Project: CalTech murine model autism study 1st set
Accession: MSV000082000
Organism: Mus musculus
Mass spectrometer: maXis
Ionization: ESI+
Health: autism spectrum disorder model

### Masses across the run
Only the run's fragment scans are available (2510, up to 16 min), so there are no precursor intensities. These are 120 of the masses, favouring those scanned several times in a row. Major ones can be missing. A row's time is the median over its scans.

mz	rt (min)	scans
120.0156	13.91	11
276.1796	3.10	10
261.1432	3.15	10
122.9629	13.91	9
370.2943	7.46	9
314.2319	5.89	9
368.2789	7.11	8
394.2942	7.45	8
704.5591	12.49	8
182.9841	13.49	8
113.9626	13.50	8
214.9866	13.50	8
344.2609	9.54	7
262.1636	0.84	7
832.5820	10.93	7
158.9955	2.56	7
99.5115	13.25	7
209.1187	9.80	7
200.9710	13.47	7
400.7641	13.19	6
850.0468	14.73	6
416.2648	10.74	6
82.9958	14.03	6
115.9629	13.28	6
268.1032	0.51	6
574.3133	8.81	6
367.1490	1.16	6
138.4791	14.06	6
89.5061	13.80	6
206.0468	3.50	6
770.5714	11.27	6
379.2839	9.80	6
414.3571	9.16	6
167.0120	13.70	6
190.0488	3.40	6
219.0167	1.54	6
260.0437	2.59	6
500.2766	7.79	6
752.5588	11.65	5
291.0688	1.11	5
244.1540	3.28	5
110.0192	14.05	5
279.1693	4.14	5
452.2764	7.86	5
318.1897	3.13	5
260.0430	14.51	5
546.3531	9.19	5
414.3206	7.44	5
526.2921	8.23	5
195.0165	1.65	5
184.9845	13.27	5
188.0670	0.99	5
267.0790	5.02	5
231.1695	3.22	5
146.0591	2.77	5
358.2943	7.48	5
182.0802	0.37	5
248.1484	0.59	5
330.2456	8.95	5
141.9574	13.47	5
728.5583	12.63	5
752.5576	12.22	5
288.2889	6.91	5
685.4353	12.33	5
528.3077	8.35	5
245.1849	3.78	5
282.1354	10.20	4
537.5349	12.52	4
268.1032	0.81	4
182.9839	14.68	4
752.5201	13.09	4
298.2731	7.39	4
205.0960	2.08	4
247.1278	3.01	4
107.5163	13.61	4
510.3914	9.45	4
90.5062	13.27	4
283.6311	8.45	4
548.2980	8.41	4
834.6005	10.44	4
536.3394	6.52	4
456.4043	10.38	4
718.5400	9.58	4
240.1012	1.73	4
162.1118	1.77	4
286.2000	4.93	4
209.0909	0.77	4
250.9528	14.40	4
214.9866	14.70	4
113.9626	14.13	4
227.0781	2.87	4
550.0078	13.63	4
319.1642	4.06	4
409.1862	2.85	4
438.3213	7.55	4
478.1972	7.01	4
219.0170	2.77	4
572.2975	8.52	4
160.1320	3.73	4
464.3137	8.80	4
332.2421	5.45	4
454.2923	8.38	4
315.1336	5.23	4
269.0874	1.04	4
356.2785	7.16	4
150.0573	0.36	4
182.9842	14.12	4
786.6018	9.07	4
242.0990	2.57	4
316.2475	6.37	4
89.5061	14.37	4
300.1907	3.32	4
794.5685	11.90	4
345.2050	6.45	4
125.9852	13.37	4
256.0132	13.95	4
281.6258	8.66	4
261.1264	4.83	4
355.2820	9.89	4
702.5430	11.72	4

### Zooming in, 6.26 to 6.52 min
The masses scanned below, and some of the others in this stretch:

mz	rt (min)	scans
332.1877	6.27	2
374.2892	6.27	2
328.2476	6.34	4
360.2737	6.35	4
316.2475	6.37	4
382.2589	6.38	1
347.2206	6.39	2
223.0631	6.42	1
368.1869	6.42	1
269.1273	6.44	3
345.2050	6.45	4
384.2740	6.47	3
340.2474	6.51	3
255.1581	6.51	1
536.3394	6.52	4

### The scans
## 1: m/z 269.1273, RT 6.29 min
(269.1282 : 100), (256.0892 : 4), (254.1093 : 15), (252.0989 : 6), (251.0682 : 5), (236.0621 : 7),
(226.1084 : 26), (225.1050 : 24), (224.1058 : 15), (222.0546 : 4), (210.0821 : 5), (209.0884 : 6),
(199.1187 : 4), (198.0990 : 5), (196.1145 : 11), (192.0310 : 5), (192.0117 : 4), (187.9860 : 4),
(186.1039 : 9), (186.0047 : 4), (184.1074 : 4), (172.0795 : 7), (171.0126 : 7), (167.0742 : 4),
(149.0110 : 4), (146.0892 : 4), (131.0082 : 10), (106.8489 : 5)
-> Likely formula C16H16N2O2 ([M+H]+, ion C16H17N2O2+).

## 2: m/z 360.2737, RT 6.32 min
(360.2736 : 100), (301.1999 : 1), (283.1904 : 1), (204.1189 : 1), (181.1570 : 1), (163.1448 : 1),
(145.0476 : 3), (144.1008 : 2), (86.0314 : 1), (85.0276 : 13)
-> CAR 12:0;O, C19H37NO5, [M+H]+; acylcarnitine by its class-specific fragments.
Annotated peaks:
  m/z 85.0276 C4H5O2+
  m/z 144.1008 C7H14NO2+
  m/z 145.0476 C6H9O4+
  m/z 181.1570 C12H21O+
  m/z 283.1904 C16H27O4+
  m/z 301.1999 C16H29O5+
  m/z 360.2736 precursor

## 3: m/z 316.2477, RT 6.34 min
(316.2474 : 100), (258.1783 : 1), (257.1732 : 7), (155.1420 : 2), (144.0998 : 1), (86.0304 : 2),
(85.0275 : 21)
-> Level 3: CAR 10:0 | C17H33NO4 | [M+H]+.
Annotated peaks:
  m/z 85.0275 C4H5O2+
  m/z 144.0998 C7H14NO2+
  m/z 155.1420 C10H19O+
  m/z 257.1732 C14H25O4+
  m/z 316.2474 precursor

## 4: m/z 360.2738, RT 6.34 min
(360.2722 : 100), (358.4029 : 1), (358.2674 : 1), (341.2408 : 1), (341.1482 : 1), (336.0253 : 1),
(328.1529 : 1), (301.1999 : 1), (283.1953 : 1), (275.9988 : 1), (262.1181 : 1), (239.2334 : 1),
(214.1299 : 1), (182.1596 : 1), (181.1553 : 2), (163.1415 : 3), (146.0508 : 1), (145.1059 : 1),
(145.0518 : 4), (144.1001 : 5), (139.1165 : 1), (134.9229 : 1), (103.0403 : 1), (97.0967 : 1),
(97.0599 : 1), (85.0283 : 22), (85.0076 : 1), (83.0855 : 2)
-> [M+H]+ of CAR 12:0;O, C19H37NO5 (rule-based lipid annotation).
Annotated peaks:
  m/z 83.0855 C6H11+
  m/z 85.0283 C4H5O2+
  m/z 144.1001 C7H14NO2+
  m/z 301.1999 C16H29O5+

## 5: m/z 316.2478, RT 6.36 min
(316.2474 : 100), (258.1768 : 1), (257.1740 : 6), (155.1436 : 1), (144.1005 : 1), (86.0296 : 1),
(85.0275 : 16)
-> Level 3: CAR 10:0 | C17H33NO4 | [M+H]+.
Annotated peaks:
  m/z 85.0275 C4H5O2+
  m/z 144.1005 C7H14NO2+
  m/z 257.1740 C14H25O4+
  m/z 316.2474 precursor

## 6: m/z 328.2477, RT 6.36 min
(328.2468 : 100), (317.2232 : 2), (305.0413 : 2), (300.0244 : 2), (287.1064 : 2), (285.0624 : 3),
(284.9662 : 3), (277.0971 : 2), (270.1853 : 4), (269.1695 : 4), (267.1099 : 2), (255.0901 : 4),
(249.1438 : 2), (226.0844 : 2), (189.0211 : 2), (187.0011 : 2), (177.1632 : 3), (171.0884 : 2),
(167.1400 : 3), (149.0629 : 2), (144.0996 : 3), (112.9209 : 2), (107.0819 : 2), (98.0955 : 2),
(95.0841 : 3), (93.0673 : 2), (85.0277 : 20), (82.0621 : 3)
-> Likely formula C18H33NO4 ([M+H]+, ion C18H34NO4+).

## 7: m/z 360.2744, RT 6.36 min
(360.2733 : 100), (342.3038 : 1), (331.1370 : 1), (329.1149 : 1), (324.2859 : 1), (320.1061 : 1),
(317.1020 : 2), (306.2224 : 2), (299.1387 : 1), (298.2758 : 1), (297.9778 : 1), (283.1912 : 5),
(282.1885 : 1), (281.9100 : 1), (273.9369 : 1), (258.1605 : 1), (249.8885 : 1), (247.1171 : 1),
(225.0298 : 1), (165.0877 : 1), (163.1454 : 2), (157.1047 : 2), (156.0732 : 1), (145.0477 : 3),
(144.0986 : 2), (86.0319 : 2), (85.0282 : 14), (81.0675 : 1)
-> Best ion formula, uncertain: C19H38NO5+.

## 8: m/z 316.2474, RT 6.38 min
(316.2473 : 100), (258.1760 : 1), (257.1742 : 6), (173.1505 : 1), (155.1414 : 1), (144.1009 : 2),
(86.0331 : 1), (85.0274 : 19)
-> Level 3: CAR 10:0 | C17H33NO4 | [M+H]+.
Annotated peaks:
  m/z 85.0274 C4H5O2+
  m/z 144.1009 C7H14NO2+
  m/z 155.1414 C10H19O+
  m/z 257.1742 C14H25O4+
  m/z 316.2473 precursor

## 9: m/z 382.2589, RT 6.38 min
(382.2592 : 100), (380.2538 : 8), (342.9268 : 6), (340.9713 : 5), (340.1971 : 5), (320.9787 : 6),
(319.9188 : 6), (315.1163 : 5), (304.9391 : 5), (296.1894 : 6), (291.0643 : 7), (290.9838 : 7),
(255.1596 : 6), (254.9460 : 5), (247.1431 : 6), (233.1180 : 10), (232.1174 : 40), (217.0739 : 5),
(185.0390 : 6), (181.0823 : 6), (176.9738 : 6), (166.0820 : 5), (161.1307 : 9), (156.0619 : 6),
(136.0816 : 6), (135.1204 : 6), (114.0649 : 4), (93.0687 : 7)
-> Best ion formula, uncertain: C21H36NO5+. This scan alone may not settle the call.

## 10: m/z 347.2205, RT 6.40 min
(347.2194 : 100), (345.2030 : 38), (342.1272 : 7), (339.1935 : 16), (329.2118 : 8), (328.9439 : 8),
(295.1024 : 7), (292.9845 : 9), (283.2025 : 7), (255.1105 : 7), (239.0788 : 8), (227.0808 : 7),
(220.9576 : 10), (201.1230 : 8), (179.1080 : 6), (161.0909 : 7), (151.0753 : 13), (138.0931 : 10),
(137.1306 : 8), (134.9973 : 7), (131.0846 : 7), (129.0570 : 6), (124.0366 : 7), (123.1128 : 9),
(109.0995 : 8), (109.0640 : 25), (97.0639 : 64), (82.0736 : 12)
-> Likely formula C21H30O4 ([M+H]+, ion C21H31O4+).

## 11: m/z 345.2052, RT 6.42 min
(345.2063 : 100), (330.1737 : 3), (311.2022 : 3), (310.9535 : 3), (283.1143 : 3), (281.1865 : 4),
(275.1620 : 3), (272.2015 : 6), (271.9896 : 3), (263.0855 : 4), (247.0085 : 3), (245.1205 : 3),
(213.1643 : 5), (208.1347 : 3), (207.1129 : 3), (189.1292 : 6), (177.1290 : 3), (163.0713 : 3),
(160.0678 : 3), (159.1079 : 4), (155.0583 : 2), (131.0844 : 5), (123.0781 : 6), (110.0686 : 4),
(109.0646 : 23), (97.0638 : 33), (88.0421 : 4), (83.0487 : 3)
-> Likely formula C21H28O4 ([M+H]+, ion C21H29O4+). Likely class: Steroids and steroid derivatives.
Possible structures for C21H28O4 [M+H]+ (probability):
  CC12CCC(=O)C=C1CCC1C2CCC2(C)C1CC1OCC(=O)C12O: 0.09
  CC(=O)OC1C(=O)CC2C3CCC4=CC(=O)CCC4(C)C3CCC12C: 0.09
  CC(=O)C1(O)CC(=O)C2C3CCC4=CC(=O)CCC4(C)C3CCC21C: 0.06
  CC(=O)OC1CCC2C3CCC4=CC(=O)CCC4(C)C3CCC12C=O: 0.04
  CC(=O)OCC12CCC3C(CCC4=CC(=O)CCC43C)C1CCC2=O: 0.04
  none of these: 0.68
Annotated peaks:
  m/z 83.0487 C5H7O+
  m/z 97.0638 C6H9O+
  m/z 109.0646 C7H9O+
  m/z 131.0844 C10H11+
  m/z 275.1620 C17H23O3+
  m/z 281.1865 C20H25O+
  m/z 345.2063 precursor

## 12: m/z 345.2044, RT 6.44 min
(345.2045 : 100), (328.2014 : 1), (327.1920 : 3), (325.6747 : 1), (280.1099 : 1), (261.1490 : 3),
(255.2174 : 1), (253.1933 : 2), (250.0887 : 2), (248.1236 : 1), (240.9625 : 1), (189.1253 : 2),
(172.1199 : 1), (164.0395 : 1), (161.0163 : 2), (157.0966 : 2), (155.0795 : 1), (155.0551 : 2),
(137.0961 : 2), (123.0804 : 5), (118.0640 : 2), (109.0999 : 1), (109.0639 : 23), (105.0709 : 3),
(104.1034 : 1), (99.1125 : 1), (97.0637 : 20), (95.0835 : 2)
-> Likely formula C21H28O4 ([M+H]+, ion C21H29O4+). Likely class: Steroids and steroid derivatives.
Possible structures for C21H28O4 [M+H]+ (probability):
  CC(=O)OC1C(=O)CC2C3CCC4=CC(=O)CCC4(C)C3CCC12C: 0.10
  CC12CCC(=O)C=C1CCC1C2CCC2(C)C(C(=O)C(=O)O)CCC12: 0.06
  CC(=O)OC1CCC2C3CCC4=CC(=O)CCC4(C)C3CCC12C=O: 0.06
  CC12CCC(=O)C=C1CCC1C2CCC2(C=O)C(C(=O)CO)CCC12: 0.04
  CC(=O)C1(O)CC(=O)C2C3CCC4=CC(=O)CCC4(C)C3CCC21C: 0.04
  none of these: 0.70
Annotated peaks:
  m/z 97.0637 C6H9O+
  m/z 109.0639 C7H9O+
  m/z 109.0999 C8H13+
  m/z 123.0804 C8H11O+
  m/z 137.0961 C9H13O+
  m/z 189.1253 C13H17O+
  m/z 253.1933 C19H25+
  m/z 261.1490 C16H21O3+
  m/z 327.1920 C21H27O3+
  m/z 345.2045 precursor

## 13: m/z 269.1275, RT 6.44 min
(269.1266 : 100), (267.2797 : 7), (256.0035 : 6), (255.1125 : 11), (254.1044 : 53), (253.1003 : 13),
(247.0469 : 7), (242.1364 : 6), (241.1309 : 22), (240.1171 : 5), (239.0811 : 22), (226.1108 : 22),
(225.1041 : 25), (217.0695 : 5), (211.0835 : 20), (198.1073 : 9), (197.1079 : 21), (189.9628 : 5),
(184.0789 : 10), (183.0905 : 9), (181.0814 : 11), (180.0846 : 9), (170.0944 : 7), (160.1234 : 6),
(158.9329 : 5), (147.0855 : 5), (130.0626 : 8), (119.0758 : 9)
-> Likely formula C16H16N2O2 ([M+H]+, ion C16H17N2O2+).

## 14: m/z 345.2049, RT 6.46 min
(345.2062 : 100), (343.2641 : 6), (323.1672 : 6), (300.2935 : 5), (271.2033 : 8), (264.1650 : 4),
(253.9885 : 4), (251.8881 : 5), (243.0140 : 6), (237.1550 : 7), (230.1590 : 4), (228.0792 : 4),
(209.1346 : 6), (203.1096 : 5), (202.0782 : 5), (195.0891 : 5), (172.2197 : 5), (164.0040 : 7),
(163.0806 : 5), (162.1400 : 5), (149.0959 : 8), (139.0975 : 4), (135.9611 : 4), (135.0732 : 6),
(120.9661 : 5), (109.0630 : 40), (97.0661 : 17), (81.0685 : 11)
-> Composition C21H29O4+; not identified further.

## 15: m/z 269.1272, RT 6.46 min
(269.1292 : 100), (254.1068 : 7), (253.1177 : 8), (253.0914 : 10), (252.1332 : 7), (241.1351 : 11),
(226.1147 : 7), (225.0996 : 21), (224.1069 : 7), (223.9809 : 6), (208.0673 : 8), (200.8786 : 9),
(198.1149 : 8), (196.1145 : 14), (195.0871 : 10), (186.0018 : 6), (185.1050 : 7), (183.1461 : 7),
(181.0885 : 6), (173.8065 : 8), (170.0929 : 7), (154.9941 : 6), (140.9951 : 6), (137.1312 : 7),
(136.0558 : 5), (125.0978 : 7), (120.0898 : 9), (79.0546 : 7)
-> Likely formula C16H16N2O2 ([M+H]+, ion C16H17N2O2+).

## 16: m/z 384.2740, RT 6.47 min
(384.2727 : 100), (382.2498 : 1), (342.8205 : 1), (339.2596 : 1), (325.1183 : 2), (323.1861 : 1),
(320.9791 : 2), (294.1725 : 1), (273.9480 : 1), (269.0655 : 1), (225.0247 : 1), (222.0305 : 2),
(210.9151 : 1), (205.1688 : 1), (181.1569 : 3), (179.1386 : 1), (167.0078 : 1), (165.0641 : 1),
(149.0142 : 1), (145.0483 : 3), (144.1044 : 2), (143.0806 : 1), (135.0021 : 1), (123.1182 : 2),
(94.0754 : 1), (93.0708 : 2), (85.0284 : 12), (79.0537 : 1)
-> Best ion formula, uncertain: C21H38NO5+.

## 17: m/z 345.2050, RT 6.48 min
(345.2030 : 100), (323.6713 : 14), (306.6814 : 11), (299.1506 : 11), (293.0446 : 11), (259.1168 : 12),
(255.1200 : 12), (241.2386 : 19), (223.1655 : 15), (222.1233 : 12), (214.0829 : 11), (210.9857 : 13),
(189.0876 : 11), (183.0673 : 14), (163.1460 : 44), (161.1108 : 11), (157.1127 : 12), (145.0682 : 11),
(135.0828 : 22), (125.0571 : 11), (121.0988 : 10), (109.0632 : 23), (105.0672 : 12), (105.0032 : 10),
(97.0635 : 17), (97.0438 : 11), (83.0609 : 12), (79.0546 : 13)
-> Likely formula C21H28O4 ([M+H]+, ion C21H29O4+). Some main peaks are unassigned, so the spectrum may be mixed.

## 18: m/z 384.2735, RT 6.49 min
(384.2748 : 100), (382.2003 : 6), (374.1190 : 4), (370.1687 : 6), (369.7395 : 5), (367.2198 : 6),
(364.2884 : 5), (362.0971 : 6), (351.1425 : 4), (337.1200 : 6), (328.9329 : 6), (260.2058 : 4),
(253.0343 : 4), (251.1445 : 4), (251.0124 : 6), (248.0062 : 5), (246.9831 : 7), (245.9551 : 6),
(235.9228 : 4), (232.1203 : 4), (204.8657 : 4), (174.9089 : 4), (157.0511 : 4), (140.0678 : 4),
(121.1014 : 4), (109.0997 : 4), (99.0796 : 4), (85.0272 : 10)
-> Best ion formula, uncertain: C21H38NO5+.

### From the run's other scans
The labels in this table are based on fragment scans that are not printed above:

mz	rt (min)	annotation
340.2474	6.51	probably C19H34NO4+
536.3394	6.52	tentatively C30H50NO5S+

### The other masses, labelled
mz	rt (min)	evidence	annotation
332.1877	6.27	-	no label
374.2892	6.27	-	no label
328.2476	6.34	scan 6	probably C18H33NO4 [M+H]+
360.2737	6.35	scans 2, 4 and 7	CAR 12:0;O, C19H37NO5 [M+H]+
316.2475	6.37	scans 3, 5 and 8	CAR 10:0, C17H33NO4 [M+H]+
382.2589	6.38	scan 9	tentatively C21H36NO5+
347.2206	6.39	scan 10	probably C21H30O4 [M+H]+
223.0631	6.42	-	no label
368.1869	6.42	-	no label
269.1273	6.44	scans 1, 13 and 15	probably C16H16N2O2 [M+H]+
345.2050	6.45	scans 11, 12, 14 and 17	probably C21H28O4 [M+H]+
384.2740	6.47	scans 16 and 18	tentatively C21H38NO5+
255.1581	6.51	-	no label